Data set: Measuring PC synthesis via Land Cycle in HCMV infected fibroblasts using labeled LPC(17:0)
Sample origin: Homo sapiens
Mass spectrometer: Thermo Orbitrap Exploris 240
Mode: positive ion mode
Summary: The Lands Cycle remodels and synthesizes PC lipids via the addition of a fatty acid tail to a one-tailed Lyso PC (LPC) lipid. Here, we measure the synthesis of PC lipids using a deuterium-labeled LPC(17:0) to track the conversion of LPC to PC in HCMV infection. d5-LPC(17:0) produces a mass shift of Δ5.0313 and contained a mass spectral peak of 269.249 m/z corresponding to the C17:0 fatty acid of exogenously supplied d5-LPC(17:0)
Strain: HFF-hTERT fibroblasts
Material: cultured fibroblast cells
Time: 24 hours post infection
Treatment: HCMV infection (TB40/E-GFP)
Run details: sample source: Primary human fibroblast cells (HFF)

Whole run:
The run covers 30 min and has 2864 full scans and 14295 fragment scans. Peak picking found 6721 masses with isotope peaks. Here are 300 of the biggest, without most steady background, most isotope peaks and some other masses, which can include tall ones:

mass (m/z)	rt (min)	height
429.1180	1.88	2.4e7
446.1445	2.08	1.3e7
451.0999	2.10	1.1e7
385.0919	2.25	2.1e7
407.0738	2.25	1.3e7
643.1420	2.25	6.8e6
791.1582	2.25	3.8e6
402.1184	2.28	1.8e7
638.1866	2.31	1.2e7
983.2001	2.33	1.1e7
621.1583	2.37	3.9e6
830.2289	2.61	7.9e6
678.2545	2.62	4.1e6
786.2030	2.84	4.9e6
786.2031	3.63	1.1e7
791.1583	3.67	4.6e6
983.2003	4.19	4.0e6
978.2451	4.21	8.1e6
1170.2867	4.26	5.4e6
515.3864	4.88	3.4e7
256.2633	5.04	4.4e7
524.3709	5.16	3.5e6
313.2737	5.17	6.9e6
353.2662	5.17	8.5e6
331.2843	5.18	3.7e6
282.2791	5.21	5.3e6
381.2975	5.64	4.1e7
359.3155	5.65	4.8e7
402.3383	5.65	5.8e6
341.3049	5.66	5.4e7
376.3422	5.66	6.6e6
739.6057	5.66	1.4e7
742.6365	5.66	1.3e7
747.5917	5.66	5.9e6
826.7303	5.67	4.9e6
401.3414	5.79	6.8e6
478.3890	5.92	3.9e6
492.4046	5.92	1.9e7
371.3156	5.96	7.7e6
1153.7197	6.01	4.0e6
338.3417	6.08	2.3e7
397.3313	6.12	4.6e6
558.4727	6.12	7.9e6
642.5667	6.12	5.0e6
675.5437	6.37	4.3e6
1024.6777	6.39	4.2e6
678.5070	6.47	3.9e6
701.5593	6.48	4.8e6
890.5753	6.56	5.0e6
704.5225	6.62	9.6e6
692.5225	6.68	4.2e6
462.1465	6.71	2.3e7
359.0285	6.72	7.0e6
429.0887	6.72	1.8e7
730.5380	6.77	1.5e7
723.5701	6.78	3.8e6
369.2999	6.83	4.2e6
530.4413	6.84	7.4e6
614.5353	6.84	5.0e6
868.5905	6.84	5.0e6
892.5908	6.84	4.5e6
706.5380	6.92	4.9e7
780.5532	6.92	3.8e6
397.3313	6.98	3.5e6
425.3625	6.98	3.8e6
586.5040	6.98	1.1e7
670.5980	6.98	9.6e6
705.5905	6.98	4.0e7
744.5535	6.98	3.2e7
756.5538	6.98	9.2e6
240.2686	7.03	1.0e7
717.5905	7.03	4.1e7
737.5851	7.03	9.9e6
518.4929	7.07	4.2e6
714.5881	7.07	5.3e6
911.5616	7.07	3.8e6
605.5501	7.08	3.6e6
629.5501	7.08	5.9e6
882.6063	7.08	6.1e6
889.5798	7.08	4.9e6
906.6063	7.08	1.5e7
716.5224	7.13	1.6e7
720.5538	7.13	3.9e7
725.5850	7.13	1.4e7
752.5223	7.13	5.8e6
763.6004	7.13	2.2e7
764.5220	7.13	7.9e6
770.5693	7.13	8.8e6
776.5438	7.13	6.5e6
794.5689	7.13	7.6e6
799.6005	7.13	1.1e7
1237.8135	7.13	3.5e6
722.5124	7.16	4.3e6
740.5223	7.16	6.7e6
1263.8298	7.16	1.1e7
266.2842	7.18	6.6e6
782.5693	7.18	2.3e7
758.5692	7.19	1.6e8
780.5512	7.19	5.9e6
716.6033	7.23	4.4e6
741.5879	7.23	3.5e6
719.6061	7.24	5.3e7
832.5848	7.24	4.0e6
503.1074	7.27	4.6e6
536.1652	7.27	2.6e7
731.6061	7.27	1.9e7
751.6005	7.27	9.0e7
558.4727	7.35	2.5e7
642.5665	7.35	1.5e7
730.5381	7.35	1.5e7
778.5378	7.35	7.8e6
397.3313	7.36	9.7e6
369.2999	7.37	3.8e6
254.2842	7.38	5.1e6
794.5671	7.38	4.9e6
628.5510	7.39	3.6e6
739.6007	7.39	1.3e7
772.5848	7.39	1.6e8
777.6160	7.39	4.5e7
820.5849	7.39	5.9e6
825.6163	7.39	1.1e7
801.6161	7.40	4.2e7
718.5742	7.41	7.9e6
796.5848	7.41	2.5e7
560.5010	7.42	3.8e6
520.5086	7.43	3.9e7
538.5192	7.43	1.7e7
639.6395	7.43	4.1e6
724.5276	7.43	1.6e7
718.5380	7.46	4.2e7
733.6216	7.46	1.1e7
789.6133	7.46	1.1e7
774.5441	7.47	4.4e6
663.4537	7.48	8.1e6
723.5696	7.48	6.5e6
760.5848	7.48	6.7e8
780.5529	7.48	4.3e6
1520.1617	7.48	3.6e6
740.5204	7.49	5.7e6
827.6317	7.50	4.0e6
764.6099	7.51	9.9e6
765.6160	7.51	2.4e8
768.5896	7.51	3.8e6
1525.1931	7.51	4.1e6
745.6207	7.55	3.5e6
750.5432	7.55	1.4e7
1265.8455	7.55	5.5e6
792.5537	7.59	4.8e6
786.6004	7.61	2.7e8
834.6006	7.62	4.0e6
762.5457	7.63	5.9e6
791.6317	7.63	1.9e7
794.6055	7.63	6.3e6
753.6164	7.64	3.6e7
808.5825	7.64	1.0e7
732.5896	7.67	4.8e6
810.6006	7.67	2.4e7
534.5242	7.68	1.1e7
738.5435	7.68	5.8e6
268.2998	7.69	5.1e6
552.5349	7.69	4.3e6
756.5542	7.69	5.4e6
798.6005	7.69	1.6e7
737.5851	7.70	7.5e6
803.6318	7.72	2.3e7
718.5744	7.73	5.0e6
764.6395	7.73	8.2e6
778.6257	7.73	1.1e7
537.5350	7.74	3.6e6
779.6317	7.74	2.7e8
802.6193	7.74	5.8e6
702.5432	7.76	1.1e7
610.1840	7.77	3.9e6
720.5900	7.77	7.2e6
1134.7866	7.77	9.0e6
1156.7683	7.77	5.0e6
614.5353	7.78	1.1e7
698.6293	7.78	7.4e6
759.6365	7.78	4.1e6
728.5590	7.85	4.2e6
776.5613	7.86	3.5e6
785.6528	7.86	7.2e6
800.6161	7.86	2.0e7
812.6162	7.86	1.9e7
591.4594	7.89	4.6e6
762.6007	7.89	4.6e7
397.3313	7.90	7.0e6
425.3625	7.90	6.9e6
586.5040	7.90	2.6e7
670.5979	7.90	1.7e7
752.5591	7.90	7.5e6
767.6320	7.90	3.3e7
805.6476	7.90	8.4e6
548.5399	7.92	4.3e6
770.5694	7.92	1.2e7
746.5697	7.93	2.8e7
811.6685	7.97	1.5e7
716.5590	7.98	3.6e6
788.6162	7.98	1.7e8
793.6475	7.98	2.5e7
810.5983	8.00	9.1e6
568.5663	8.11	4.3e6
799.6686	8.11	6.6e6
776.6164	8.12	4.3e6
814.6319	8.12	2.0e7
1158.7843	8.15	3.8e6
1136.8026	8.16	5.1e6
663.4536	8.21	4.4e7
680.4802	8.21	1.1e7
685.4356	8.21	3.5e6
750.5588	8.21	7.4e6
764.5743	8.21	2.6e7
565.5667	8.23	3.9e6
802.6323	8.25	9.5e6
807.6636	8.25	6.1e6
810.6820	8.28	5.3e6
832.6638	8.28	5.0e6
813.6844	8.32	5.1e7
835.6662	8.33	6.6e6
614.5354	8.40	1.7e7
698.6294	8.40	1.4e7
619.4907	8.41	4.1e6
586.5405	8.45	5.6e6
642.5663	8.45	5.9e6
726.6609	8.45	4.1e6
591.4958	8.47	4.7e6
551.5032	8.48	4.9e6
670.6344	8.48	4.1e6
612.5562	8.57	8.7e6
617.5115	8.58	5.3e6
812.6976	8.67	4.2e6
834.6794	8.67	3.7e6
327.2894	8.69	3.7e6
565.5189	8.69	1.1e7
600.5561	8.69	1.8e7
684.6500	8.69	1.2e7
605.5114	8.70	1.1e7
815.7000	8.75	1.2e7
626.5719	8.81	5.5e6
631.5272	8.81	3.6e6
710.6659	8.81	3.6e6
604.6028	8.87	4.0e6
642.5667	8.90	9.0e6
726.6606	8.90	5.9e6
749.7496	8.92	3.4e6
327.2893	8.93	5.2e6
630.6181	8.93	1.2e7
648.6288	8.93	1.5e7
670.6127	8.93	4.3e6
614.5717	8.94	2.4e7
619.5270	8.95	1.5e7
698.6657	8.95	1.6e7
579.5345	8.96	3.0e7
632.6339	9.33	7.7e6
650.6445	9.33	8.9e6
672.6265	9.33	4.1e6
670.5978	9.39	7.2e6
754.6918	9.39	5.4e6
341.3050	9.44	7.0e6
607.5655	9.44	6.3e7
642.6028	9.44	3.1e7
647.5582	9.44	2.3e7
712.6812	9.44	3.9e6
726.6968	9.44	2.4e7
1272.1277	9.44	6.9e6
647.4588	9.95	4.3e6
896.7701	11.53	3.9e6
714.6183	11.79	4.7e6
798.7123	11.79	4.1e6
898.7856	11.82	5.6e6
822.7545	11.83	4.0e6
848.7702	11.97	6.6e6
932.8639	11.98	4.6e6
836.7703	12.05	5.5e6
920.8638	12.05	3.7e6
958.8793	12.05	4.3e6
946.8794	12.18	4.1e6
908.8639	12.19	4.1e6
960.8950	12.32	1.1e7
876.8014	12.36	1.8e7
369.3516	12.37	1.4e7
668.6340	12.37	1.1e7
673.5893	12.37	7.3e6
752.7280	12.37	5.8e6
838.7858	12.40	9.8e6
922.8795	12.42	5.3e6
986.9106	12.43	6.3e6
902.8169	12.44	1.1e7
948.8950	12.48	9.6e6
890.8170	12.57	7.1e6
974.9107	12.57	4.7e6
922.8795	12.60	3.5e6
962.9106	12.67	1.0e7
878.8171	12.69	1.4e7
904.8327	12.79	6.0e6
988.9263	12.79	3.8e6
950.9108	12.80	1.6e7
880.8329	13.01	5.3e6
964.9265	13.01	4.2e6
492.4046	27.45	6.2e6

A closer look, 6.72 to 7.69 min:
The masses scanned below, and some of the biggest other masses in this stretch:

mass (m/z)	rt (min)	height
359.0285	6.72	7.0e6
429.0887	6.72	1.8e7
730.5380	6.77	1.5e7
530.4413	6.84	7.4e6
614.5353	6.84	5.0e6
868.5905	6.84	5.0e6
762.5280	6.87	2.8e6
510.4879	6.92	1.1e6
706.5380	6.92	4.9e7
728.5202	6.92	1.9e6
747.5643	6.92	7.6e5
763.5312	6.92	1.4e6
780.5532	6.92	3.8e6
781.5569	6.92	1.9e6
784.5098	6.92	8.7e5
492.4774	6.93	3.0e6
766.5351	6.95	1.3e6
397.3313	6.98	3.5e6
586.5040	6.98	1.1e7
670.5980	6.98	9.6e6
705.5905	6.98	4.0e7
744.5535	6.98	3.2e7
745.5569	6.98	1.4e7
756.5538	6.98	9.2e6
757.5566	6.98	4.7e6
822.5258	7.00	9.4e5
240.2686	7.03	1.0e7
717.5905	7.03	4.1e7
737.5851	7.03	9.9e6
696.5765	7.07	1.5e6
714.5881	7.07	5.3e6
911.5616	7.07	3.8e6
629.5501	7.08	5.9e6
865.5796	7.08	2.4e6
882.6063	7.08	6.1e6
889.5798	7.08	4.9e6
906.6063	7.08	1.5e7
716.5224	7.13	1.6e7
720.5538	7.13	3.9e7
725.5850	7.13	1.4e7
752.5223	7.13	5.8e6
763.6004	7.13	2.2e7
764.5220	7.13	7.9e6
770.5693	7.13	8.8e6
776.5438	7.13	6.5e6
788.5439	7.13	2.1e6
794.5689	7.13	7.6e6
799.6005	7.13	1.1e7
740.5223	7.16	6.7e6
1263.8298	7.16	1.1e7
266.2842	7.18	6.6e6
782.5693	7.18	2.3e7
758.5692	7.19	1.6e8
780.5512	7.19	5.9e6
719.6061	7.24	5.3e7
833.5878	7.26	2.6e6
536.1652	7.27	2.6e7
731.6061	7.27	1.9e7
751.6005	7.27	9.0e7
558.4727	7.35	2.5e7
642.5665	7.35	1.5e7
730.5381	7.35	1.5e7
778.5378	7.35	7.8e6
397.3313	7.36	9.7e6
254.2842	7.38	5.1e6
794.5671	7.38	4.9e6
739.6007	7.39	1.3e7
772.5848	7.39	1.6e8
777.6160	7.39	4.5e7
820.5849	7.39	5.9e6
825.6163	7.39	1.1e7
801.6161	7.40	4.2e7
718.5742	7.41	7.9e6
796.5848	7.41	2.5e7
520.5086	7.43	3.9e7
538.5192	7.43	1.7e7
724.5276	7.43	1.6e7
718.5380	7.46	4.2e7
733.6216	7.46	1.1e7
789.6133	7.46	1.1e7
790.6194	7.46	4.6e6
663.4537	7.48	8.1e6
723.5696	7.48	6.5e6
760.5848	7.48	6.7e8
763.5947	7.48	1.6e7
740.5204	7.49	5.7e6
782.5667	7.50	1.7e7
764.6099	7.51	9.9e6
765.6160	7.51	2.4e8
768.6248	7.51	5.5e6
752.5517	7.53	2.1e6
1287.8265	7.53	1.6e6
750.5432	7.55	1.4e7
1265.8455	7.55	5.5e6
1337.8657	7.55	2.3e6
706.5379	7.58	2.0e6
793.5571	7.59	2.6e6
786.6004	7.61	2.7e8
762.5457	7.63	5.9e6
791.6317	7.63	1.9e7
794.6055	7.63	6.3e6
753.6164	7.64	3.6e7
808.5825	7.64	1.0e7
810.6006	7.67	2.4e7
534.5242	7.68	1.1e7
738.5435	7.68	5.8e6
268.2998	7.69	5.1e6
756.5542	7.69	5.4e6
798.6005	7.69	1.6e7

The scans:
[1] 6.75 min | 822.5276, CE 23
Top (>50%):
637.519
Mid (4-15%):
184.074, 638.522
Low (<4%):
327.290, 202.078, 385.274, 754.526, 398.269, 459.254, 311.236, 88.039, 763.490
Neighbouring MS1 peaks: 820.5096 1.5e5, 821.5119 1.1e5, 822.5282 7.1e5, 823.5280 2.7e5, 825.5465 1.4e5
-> Lipid: PS 39:6 (C45H76NO10P, [M+H]+). Sum composition; the individual chains are not resolved.
Fragment ions: 637.519: C42H69O4+

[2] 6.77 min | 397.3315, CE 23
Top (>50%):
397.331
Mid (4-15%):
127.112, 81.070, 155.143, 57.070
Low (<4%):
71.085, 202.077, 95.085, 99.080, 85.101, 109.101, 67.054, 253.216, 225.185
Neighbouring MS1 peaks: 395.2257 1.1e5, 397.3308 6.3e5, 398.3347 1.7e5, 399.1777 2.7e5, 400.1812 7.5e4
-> Composition C24H45O4+; not identified further. (p = 0.99). Likely class: Fatty Acyls. May be an in-source fragment.
Fragment ions: 57.070: C4H9+ | 67.054: C5H7+ | 71.085: C5H11+ | 81.070: C6H9+ | 85.101: C6H13+ | 95.085: C7H11+ | 99.080: C6H11O+ | 109.101: C8H13+ | 127.112: C8H15O+ | 155.143: C10H19O+ | 225.185: C14H25O2+ | 253.216: C16H29O2+ | 397.331: precursor

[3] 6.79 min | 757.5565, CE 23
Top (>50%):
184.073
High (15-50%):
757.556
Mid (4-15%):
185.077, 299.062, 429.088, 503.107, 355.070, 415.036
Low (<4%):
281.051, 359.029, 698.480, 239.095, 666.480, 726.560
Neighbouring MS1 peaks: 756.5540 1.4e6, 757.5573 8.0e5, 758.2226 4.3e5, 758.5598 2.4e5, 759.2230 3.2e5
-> Probably PC 34:3, C42H78NO8P, as [M+H]+. What was isolated is the M+1 isotope of that ion. (p = 0.89)

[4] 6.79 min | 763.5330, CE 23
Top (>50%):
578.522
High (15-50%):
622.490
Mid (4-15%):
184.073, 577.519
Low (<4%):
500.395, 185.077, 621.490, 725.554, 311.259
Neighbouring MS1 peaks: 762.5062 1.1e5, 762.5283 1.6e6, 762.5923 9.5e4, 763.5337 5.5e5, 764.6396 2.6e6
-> Composition C40H77NO10P+; not identified further. What was isolated is the M+1 isotope of that ion.

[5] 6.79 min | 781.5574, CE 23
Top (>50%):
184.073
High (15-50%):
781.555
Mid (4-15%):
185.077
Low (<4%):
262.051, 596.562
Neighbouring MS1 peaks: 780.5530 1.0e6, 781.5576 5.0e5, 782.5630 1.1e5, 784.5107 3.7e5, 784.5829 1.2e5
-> Tentatively the lipid PC 36:5 (C44H78NO8P, [M+H]+). What was isolated is the M+1 isotope of that ion. (p = 0.67)

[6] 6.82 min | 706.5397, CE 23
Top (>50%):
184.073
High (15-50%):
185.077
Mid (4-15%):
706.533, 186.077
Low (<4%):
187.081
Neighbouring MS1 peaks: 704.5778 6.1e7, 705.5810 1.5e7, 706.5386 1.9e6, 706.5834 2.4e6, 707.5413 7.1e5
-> C38H77NO8P+; most likely C38H76NO8P as [M+H]+. No structure assigned. (p = 0.97).
Fragment ions: 184.073: C5H15NO4P+ | 706.533: precursor

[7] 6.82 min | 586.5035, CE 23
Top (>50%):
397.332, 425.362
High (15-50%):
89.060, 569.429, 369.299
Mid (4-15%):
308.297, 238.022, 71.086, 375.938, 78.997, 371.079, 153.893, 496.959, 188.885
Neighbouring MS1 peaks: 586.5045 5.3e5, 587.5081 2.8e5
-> Tentative composition C34H68NO6+.
Fragment ions: 71.086: C5H11+ | 369.299: C22H41O4+ | 397.332: C24H45O4+ | 425.362: C26H49O4+

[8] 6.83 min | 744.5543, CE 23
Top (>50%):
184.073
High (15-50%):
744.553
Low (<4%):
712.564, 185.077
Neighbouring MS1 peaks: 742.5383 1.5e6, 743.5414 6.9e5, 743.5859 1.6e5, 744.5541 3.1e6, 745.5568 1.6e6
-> C41H79NO8P+; most likely C41H78NO8P as [M+H]+. No structure assigned. (p = 0.88). Likely class: Glycerophospholipids.
Fragment ions: 184.073: C5H15NO4P+ | 744.553: precursor

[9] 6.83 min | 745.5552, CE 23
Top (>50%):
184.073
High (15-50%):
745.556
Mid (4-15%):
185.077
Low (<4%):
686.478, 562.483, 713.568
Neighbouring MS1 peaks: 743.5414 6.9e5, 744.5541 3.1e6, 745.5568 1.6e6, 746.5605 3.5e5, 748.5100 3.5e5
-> Tentative composition C41H79NO8P+.

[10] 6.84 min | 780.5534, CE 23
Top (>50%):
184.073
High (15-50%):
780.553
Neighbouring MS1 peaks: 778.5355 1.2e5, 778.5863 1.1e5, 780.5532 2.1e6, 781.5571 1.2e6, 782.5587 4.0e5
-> C44H79NO8P+; most likely C44H78NO8P as [M+H]+. No structure assigned. A better scan would help confirm this. (p = 0.84).
Fragment ions: 184.073: C5H15NO4P+ | 780.553: precursor

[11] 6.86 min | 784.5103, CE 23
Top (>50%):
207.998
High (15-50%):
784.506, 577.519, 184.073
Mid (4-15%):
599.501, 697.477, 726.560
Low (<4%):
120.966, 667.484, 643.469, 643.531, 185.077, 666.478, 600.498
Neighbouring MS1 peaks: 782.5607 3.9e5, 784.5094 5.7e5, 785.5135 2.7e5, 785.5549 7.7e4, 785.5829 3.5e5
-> C40H76NNaO10P+; most likely C40H76NO10P as [M+Na]+. No structure assigned. (p = 0.79).
Fragment ions: 207.998: C3H8NNaO6P+ | 577.519: C37H69O4+ | 599.501: C37H68NaO4+ | 697.477: C37H71NaO8P+ (loss of C3H5NO2) | 784.506: precursor

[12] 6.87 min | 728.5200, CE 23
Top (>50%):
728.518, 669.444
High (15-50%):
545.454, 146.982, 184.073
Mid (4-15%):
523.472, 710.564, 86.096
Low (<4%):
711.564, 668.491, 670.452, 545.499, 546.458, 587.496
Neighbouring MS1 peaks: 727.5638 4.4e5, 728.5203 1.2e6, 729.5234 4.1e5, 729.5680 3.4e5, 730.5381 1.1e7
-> Elutes with scan 6, and together they fit one molecule, C38H76NO8P, as [M+H]+ there and [M+Na]+ here. So this ion is probably C38H76NNaO8P+.
Fragment ions: 86.096: C5H12N+ | 146.982: C2H5NaO4P+ | 523.472: C33H63O4+ | 545.454: C33H62NaO4+ | 728.518: precursor

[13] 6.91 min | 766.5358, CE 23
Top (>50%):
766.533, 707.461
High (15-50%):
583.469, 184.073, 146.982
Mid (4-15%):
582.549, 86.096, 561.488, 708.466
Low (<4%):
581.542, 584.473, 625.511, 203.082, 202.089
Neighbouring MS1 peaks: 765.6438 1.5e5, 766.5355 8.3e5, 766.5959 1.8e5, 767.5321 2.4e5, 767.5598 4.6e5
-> Elutes with scan 8, and together they fit one molecule, C41H78NO8P, as [M+H]+ there and [M+Na]+ here. So this ion is probably C41H78NNaO8P+.
Fragment ions: 86.096: C5H12N+ | 146.982: C2H5NaO4P+ | 561.488: C36H65O4+ | 707.461: C38H69NaO8P+ (loss of C3H9N) | 766.533: precursor

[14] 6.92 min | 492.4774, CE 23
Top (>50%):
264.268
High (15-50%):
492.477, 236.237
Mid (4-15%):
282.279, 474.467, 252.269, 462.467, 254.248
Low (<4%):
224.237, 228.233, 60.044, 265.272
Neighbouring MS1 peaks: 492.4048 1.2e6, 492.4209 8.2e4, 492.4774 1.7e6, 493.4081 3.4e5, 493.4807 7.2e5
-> Composition C32H62NO2+; not identified further. (p = 1.00). Likely class: Sphingolipids.
Fragment ions: 236.237: C16H30N+ | 252.269: C17H34N+ | 254.248: C16H32NO+ | 264.268: C18H34N+ | 282.279: C18H36NO+ | 462.467: C31H60NO+ (loss of CH2O) | 474.467: C32H60NO+ (loss of H2O) | 492.477: precursor

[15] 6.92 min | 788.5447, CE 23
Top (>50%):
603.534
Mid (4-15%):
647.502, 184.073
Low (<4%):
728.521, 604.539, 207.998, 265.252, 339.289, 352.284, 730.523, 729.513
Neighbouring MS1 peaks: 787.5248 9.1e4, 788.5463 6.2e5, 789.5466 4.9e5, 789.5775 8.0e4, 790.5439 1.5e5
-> PS 36:2, C42H78NO10P, [M+H]+; phosphatidylserine by its class-specific fragments. Sum composition; the individual chains are not resolved.
Fragment ions: 603.534: C39H71O4+ | 647.502: C36H72O7P+

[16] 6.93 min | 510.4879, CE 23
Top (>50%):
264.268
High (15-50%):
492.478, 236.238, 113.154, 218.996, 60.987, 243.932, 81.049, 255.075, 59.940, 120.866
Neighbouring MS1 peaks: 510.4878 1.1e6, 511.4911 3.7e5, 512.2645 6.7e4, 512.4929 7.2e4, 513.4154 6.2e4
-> Tentatively the lipid Cer 32:1;O2 (C32H63NO3, [M+H]+). (p = 0.57).
Fragment ions: 236.238: C16H30N+ | 264.268: C18H34N+ | 492.478: C32H62NO2+ (loss of H2O)

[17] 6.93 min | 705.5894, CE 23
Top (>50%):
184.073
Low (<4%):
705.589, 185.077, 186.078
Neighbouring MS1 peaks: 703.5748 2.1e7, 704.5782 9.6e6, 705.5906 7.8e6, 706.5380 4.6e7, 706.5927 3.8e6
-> Lipid SM 34:0;O2 (C39H81N2O6P, [M+H]+); chains and positions are not fixed. (p = 0.96).
Fragment ions: 184.073: C5H15NO4P+ | 705.589: precursor

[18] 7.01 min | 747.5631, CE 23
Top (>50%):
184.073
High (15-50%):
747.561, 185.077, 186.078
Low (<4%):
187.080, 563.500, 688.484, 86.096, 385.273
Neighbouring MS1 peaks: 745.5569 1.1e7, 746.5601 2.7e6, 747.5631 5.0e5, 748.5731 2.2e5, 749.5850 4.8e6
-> Composition C40H80N2O8P+; not identified further. This ion alone may not settle the call. (p = 0.91).
Fragment ions: 184.073: C5H15NO4P+ | 747.561: precursor

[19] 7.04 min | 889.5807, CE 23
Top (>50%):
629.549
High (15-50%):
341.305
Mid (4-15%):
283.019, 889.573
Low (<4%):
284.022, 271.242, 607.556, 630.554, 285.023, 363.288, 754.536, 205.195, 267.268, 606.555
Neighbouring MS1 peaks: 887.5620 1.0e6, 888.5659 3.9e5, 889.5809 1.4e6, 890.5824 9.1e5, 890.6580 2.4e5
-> Tentatively the lipid PI 38:3 (C47H85O13P, [M+H]+). (p = 0.64).
Fragment ions: 341.305: C21H41O3+ | 629.549: C41H73O4+ | 889.573: precursor

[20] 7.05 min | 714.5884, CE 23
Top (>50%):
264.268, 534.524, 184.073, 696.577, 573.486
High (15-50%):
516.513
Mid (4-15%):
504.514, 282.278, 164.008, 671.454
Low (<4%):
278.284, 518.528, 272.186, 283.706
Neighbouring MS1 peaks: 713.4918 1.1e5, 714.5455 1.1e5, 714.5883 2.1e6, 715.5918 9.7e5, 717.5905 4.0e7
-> Lipid: HexCer 18:1;O2/17:0 (C41H79NO8, [M+H]+). Double-bond positions are not determined.
Fragment ions: 264.268: C18H34N+ | 282.278: C18H36NO+ | 504.514: C34H66NO+ | 516.513: C35H66NO+ | 534.524: C35H68NO2+ | 696.577: C41H78NO7+ (loss of H2O)

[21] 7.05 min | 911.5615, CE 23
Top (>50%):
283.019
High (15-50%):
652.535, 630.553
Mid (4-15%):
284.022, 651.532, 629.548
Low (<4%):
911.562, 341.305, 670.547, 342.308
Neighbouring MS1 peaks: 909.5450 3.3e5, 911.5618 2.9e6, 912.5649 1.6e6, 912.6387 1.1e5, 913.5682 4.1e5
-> Comes out with scan 19, and the two masses fit one molecule, C47H85O13P, as [M+H]+ there and [M+Na]+ here. So this ion is probably C47H85NaO13P+.
Fragment ions: 283.019: C6H13NaO9P+ | 911.562: precursor

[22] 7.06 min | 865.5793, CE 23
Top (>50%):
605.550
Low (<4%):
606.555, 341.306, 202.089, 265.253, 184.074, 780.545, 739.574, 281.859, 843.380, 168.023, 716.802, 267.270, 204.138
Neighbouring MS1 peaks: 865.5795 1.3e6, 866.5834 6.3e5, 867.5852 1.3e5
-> Lipid PI 36:1 (C45H85O13P, [M+H]+); chains and positions are not fixed. This ion alone may not settle the call. (p = 0.93).
Fragment ions: 605.550: C39H73O4+

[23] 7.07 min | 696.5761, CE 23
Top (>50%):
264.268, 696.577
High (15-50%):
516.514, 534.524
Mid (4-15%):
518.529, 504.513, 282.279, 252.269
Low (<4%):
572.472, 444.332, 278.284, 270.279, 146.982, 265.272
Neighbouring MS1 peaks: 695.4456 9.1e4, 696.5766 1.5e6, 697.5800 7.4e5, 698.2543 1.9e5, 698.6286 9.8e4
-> Appears at about the same time as scan 20, and together they fit one molecule, C41H79NO8, as [M+H]+ there and [M+H-H2O]+ here. That would make the ion C41H78NO7+.
Fragment ions: 252.269: C17H34N+ | 264.268: C18H34N+ | 282.279: C18H36NO+ | 504.513: C34H66NO+ | 516.514: C35H66NO+ | 518.529: C35H68NO+ | 534.524: C35H68NO2+ | 696.577: precursor

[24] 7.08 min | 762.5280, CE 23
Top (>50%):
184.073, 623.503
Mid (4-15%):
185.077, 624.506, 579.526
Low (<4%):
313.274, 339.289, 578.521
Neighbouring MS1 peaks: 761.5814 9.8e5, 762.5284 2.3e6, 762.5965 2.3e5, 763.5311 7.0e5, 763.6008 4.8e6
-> This mass peaks at the same time as that of scan 11, and together they fit one molecule, C40H76NO10P, as [M+Na]+ there and [M+H]+ here. Lipid PS 34:1 (C40H76NO10P, [M+H]+); chains and positions are not fixed. (p = 0.91).
Fragment ions: 184.073: C5H15NO4P+ | 623.503: C37H70NO4P+•

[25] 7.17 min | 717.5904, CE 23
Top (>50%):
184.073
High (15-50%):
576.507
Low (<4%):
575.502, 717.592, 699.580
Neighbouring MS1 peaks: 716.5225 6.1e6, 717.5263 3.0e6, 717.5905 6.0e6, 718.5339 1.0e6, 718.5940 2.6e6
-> C40H82N2O6P+; most likely C40H81N2O6P as [M+H]+. No structure assigned. (p = 1.00).
Fragment ions: 184.073: C5H15NO4P+ | 717.592: precursor

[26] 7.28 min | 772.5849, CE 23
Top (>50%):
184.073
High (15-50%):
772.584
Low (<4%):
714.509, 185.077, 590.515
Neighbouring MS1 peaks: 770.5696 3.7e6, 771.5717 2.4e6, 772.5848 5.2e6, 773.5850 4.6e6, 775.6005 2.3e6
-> C43H83NO8P+; most likely C43H82NO8P as [M+H]+. No structure assigned. (p = 0.97).
Fragment ions: 184.073: C5H15NO4P+ | 772.584: precursor

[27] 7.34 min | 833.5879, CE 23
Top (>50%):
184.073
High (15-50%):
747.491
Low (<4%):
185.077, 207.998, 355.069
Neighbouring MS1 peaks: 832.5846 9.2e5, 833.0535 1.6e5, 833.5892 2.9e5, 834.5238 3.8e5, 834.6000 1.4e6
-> Probably PC 40:7, C48H82NO8P, as [M+H]+. What was isolated is the M+1 isotope of that ion. (p = 0.87) The spectrum may be mixed.

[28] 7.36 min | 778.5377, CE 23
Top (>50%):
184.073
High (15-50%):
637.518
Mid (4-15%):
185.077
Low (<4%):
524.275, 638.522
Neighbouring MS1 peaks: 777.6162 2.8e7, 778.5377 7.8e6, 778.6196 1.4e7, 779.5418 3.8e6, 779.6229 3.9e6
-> Composition C44H77NO8P+; not identified further. (p = 0.98).
Fragment ions: 184.073: C5H15NO4P+ | 637.518: C42H69O4+

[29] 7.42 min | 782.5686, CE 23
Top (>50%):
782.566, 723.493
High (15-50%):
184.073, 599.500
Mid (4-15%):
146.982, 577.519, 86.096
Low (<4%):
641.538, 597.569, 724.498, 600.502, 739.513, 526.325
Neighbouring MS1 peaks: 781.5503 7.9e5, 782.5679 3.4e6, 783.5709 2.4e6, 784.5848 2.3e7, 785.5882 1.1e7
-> Lipid PC 34:1 (C42H82NO8P, [M+Na]+); chains and positions are not fixed. (p = 0.93).
Fragment ions: 86.096: C5H12N+ | 146.982: C2H5NaO4P+ | 577.519: C37H69O4+ | 599.500: C37H68NaO4+ | 723.493: C39H73NaO8P+ (loss of C3H9N) | 782.566: precursor

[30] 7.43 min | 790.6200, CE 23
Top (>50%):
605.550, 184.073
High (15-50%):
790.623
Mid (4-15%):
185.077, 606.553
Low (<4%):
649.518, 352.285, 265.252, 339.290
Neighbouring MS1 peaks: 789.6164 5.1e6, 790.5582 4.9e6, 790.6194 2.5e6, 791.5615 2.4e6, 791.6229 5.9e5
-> Tentatively the lipid PC 36:1 (C44H86NO8P, [M+H]+). What was isolated is the M+2 isotope of that ion. (p = 0.56) The spectrum may be mixed.

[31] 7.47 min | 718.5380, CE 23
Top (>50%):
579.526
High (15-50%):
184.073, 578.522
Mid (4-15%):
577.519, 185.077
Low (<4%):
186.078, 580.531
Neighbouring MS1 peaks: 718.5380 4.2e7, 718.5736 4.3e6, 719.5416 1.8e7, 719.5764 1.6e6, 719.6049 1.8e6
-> Composition C39H77NO8P+; not identified further. (p = 0.98).
Fragment ions: 184.073: C5H15NO4P+ | 577.519: C37H69O4+

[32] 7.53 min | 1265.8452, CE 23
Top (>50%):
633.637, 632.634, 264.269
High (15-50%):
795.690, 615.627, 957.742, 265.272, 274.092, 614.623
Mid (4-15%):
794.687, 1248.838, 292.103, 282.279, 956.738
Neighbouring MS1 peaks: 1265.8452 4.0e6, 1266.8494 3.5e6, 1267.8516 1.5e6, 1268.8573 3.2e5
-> Composition C65H121N2O21+; not identified further. Much of the strong signal is not assigned to this ion.

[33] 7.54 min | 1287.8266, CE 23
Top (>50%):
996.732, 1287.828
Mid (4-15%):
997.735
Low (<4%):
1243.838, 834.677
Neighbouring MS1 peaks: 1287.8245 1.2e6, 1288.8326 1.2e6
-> C65H120N2NaO21+; most likely C65H120N2O21 as [M+Na]+. No structure assigned. (p = 0.82).
Ranked candidates for C65H120N2O21 [M+Na]+: 0.14 GM3 d18:1/24:0, CCCCCCCCCCCCCC=CC(O)C(COC1OC(CO)C(OC2OC(CO)C(O)C(OC3(C(=O)O)CC(O)C(NC(C)=O)C(C(O)C(O)CO)O3)C2O)C(O)C1O)NC(=O)CCCCCCCCCCCCCCCCCCCCCCC | 0.05 CCCCCCCCCCCCCCCCCCCCCC=CC(O)C(COC1OC(CO)C(OC2OC(CO)C(O)C(OC3(C(=O)O)CC(O)C(NC(C)=O)C(C(O)C(O)CO)O3)C2O)C(O)C1O)NC(=O)CCCCCCCCCCCCCCC | 0.04 CCCCCCCCCCCCCCCCCCCC=CC(O)C(COC1OC(CO)C(OC2OC(CO)C(O)C(OC3(C(=O)O)CC(O)C(NC(C)=O)C(C(O)C(O)CO)O3)C2O)C(O)C1O)NC(=O)CCCCCCCCCCCCCCCCC | 0.03 GM3 d20:1/22:0, CCCCCCCCCCCCCCCC=CC(O)C(COC1OC(CO)C(OC2OC(CO)C(O)C(OC3(C(=O)O)CC(O)C(NC(C)=O)C(C(O)C(O)CO)O3)C2O)C(O)C1O)NC(=O)CCCCCCCCCCCCCCCCCCCCC | 0.74 something else

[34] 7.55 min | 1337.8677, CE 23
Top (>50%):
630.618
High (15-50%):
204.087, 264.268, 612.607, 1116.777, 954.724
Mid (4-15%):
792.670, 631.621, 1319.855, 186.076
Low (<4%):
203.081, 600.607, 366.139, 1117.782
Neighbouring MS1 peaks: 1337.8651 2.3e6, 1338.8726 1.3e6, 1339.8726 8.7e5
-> Composition C68H125N2O23+; not identified further. Much of the strong signal is not assigned to this ion.

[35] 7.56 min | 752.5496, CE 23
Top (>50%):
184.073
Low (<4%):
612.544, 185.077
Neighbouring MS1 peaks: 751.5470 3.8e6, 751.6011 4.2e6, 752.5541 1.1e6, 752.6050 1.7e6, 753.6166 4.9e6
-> Tentative composition C43H77NO7P+. What was isolated is the M+2 isotope of that ion. (p = 0.78) The spectrum may be mixed.

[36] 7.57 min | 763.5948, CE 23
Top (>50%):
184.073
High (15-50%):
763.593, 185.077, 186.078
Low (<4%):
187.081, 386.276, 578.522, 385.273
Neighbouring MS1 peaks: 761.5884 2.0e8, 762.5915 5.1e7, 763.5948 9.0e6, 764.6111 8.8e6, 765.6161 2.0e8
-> Tentative composition C41H84N2O8P+. (p = 0.68).
Fragment ions: 184.073: C5H15NO4P+ | 763.593: precursor

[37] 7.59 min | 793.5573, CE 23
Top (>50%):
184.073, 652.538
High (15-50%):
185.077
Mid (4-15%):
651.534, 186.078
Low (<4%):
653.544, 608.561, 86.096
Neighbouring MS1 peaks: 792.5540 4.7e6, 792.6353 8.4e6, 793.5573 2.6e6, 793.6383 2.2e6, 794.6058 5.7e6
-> Composition C45H79NO8P+; not identified further. (p = 0.97) Likely class: Glycerophospholipids. What was isolated is the M+1 isotope of that ion.

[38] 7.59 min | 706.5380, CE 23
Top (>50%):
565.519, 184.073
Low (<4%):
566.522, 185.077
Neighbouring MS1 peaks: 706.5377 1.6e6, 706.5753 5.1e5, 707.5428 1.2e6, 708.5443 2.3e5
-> Tentative composition C38H77NO8P+. (p = 0.88). Likely class: Glycerophospholipids. A better scan would help confirm this.
Fragment ions: 184.073: C5H15NO4P+ | 565.519: C36H69O4+

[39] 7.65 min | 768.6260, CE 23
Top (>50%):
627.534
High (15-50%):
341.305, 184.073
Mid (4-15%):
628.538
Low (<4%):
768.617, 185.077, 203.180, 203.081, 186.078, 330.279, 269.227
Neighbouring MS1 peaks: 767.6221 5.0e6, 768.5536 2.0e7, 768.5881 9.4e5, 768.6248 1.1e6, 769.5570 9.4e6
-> Tentative composition C45H87NO6P+. This ion alone may not settle the call. (p = 0.82) The spectrum may be mixed.
Fragment ions: 184.073: C5H15NO4P+ | 341.305: C21H41O3+ | 768.617: precursor

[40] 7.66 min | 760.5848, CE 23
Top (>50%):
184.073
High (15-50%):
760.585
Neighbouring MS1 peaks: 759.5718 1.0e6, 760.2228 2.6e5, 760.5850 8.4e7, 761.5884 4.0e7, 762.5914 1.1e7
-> This mass peaks at the same time as that of scan 29, and the two masses fit one molecule, C42H82NO8P, as [M+Na]+ there and [M+H]+ here. That would make the ion C42H83NO8P+.
Fragment ions: 184.073: C5H15NO4P+ | 760.585: precursor

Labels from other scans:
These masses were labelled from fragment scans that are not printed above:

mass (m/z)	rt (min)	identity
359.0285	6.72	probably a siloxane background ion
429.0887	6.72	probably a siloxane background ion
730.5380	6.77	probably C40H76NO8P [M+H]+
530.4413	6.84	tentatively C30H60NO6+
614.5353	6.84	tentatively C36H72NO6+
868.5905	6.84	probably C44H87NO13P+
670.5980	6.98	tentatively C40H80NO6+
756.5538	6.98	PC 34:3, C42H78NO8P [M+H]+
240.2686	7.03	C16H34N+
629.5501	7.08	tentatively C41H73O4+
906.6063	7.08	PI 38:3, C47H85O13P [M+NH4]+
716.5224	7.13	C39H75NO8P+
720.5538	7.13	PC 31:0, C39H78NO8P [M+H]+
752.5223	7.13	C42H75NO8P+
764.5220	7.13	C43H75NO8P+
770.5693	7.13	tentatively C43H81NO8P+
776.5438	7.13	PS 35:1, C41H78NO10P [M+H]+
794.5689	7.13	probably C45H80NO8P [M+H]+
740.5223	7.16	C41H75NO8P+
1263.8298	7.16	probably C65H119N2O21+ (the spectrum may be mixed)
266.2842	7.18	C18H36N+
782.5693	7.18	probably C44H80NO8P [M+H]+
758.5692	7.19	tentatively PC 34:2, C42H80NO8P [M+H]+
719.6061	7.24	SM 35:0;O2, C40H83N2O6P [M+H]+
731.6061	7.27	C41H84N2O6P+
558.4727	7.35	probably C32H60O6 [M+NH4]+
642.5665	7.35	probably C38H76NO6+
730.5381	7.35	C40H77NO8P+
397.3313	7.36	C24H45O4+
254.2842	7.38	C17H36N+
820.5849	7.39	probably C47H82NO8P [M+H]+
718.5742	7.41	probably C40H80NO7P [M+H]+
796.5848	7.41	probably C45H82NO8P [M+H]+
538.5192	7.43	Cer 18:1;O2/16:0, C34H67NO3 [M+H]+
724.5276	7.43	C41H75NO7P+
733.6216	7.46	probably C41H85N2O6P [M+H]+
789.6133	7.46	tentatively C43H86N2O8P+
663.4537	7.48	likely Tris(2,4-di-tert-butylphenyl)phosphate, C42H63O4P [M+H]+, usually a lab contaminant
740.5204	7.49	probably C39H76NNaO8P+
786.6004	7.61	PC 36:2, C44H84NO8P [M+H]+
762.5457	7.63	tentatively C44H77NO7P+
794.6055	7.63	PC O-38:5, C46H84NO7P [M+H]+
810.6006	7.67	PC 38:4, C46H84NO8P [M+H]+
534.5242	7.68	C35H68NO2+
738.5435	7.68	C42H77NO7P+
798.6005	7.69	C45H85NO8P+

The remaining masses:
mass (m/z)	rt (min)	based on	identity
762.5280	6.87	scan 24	PS 34:1, C40H76NO10P [M+H]+
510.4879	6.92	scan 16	tentatively Cer 32:1;O2, C32H63NO3 [M+H]+
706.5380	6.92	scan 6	probably C38H76NO8P [M+H]+
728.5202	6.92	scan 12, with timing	probably [M+Na]+ of the molecule that gives 706.5380 (C38H76NO8P)
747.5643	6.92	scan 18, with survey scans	probably an isotope peak of 744.5535, and not the ion that its scan alone suggests
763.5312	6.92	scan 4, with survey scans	probably an isotope peak of 762.5280
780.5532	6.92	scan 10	probably C44H78NO8P [M+H]+
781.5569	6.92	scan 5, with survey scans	probably an isotope peak of 780.5532
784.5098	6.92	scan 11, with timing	probably [M+Na]+ of the molecule that gives 762.5280 (PS 34:1)
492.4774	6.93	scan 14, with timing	probably [M+H-H2O]+ of the molecule that gives 510.4879 (tentatively Cer 32:1;O2)
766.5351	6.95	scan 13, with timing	probably [M+Na]+ of the molecule that gives 744.5535 (C41H78NO8P)
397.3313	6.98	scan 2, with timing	C24H45O4+, probably an in-source fragment of the molecule that gives 586.5040 (tentatively C34H68NO6+)
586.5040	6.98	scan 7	tentatively C34H68NO6+
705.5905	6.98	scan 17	SM 34:0;O2, C39H81N2O6P [M+H]+
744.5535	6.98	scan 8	probably C41H78NO8P [M+H]+
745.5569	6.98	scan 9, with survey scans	probably an isotope peak of 744.5535
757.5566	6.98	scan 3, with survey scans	probably an isotope peak of 756.5538
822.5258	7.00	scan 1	PS 39:6, C45H76NO10P [M+H]+
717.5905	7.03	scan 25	probably C40H81N2O6P [M+H]+
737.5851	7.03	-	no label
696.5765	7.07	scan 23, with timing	probably [M+H-H2O]+ of the molecule that gives 714.5881 (HexCer 18:1;O2/17:0)
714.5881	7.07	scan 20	HexCer 18:1;O2/17:0, C41H79NO8 [M+H]+
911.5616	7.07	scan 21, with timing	probably [M+Na]+ of the molecule that gives 906.6063 (PI 38:3)
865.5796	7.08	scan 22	likely PI 36:1, C45H85O13P [M+H]+
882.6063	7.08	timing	probably [M+NH4]+ of the molecule that gives 865.5796 (likely PI 36:1)
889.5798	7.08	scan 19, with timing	probably [M+H]+ of the molecule that gives 906.6063 (PI 38:3)
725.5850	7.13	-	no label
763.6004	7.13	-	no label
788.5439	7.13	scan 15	PS 36:2, C42H78NO10P [M+H]+
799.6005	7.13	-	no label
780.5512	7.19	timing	probably [M+Na]+ of the molecule that gives 758.5692 (tentatively PC 34:2)
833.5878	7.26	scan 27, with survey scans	probably an isotope peak of 832.5848
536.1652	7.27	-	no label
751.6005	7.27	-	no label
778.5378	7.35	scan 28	C44H77NO8P+
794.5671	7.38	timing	probably [M+Na]+ of the molecule that gives 772.5848 (C43H82NO8P)
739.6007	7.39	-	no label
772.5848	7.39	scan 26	probably C43H82NO8P [M+H]+
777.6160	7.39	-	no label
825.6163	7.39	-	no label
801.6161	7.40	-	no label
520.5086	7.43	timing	probably [M+H-H2O]+ of the molecule that gives 538.5192 (Cer 18:1;O2/16:0)
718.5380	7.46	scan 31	C39H77NO8P+
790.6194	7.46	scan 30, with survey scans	probably an isotope peak of 789.6133
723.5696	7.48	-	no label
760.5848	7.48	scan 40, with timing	probably [M+H]+ of the molecule that gives 782.5667 (PC 34:1)
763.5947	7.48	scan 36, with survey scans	probably an isotope peak of 760.5848, and not the ion that its scan alone suggests
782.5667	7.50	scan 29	PC 34:1, C42H82NO8P [M+Na]+
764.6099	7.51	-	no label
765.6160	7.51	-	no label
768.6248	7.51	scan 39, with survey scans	probably an isotope peak of 765.6160, and not the ion that its scan alone suggests
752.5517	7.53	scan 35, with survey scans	probably an isotope peak of 750.5432
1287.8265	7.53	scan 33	probably C65H120N2O21 [M+Na]+
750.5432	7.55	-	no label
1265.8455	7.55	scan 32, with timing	probably [M+H]+ of the molecule that gives 1287.8265 (C65H120N2O21)
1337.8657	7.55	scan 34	probably C68H125N2O23+ (the spectrum may be mixed)
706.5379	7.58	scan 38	tentatively C38H77NO8P+
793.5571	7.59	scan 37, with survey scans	probably an isotope peak of 792.5537
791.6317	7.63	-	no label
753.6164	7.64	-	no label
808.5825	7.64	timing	probably [M+Na]+ of the molecule that gives 786.6004 (PC 36:2)
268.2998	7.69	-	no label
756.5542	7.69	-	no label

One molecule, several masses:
- At 6.87 min, 2 masses probably come from one molecule, PS 34:1 (C40H76NO10P): 762.5280 [M+H]+ and 784.5098 [M+Na]+.
- At 6.92 min, 2 masses probably come from one molecule, tentatively Cer 32:1;O2 (C32H63NO3): 510.4879 [M+H]+ and 492.4774 [M+H-H2O]+.
- At 6.92 min, 2 masses probably come from one molecule, C38H76NO8P: 706.5380 [M+H]+ and 728.5202 [M+Na]+.
- At 6.98 min, 2 masses probably come from one molecule, C41H78NO8P: 744.5535 [M+H]+ and 766.5351 [M+Na]+.
- At 7.07 min, 2 masses probably come from one molecule, HexCer 18:1;O2/17:0 (C41H79NO8): 714.5881 [M+H]+ and 696.5765 [M+H-H2O]+.
- At 7.08 min, 2 masses probably come from one molecule, likely PI 36:1 (C45H85O13P): 865.5796 [M+H]+ and 882.6063 [M+NH4]+.
- At 7.08 min, 3 masses probably come from one molecule, PI 38:3 (C47H85O13P): 906.6063 [M+NH4]+, 889.5798 [M+H]+ and 911.5616 [M+Na]+.
- At 7.19 min, 2 masses probably come from one molecule, tentatively PC 34:2 (C42H80NO8P): 758.5692 [M+H]+ and 780.5512 [M+Na]+.
- At 7.39 min, 2 masses probably come from one molecule, C43H82NO8P: 772.5848 [M+H]+ and 794.5671 [M+Na]+.
- At 7.43 min, 2 masses probably come from one molecule, Cer 18:1;O2/16:0 (C34H67NO3): 538.5192 [M+H]+ and 520.5086 [M+H-H2O]+.
- At 7.50 min, 2 masses probably come from one molecule, PC 34:1 (C42H82NO8P): 782.5667 [M+Na]+ and 760.5848 [M+H]+.
- At 7.53 min, 2 masses probably come from one molecule, C65H120N2O21: 1287.8265 [M+Na]+ and 1265.8455 [M+H]+.
- At 7.61 min, 2 masses probably come from one molecule, PC 36:2 (C44H84NO8P): 786.6004 [M+H]+ and 808.5825 [M+Na]+.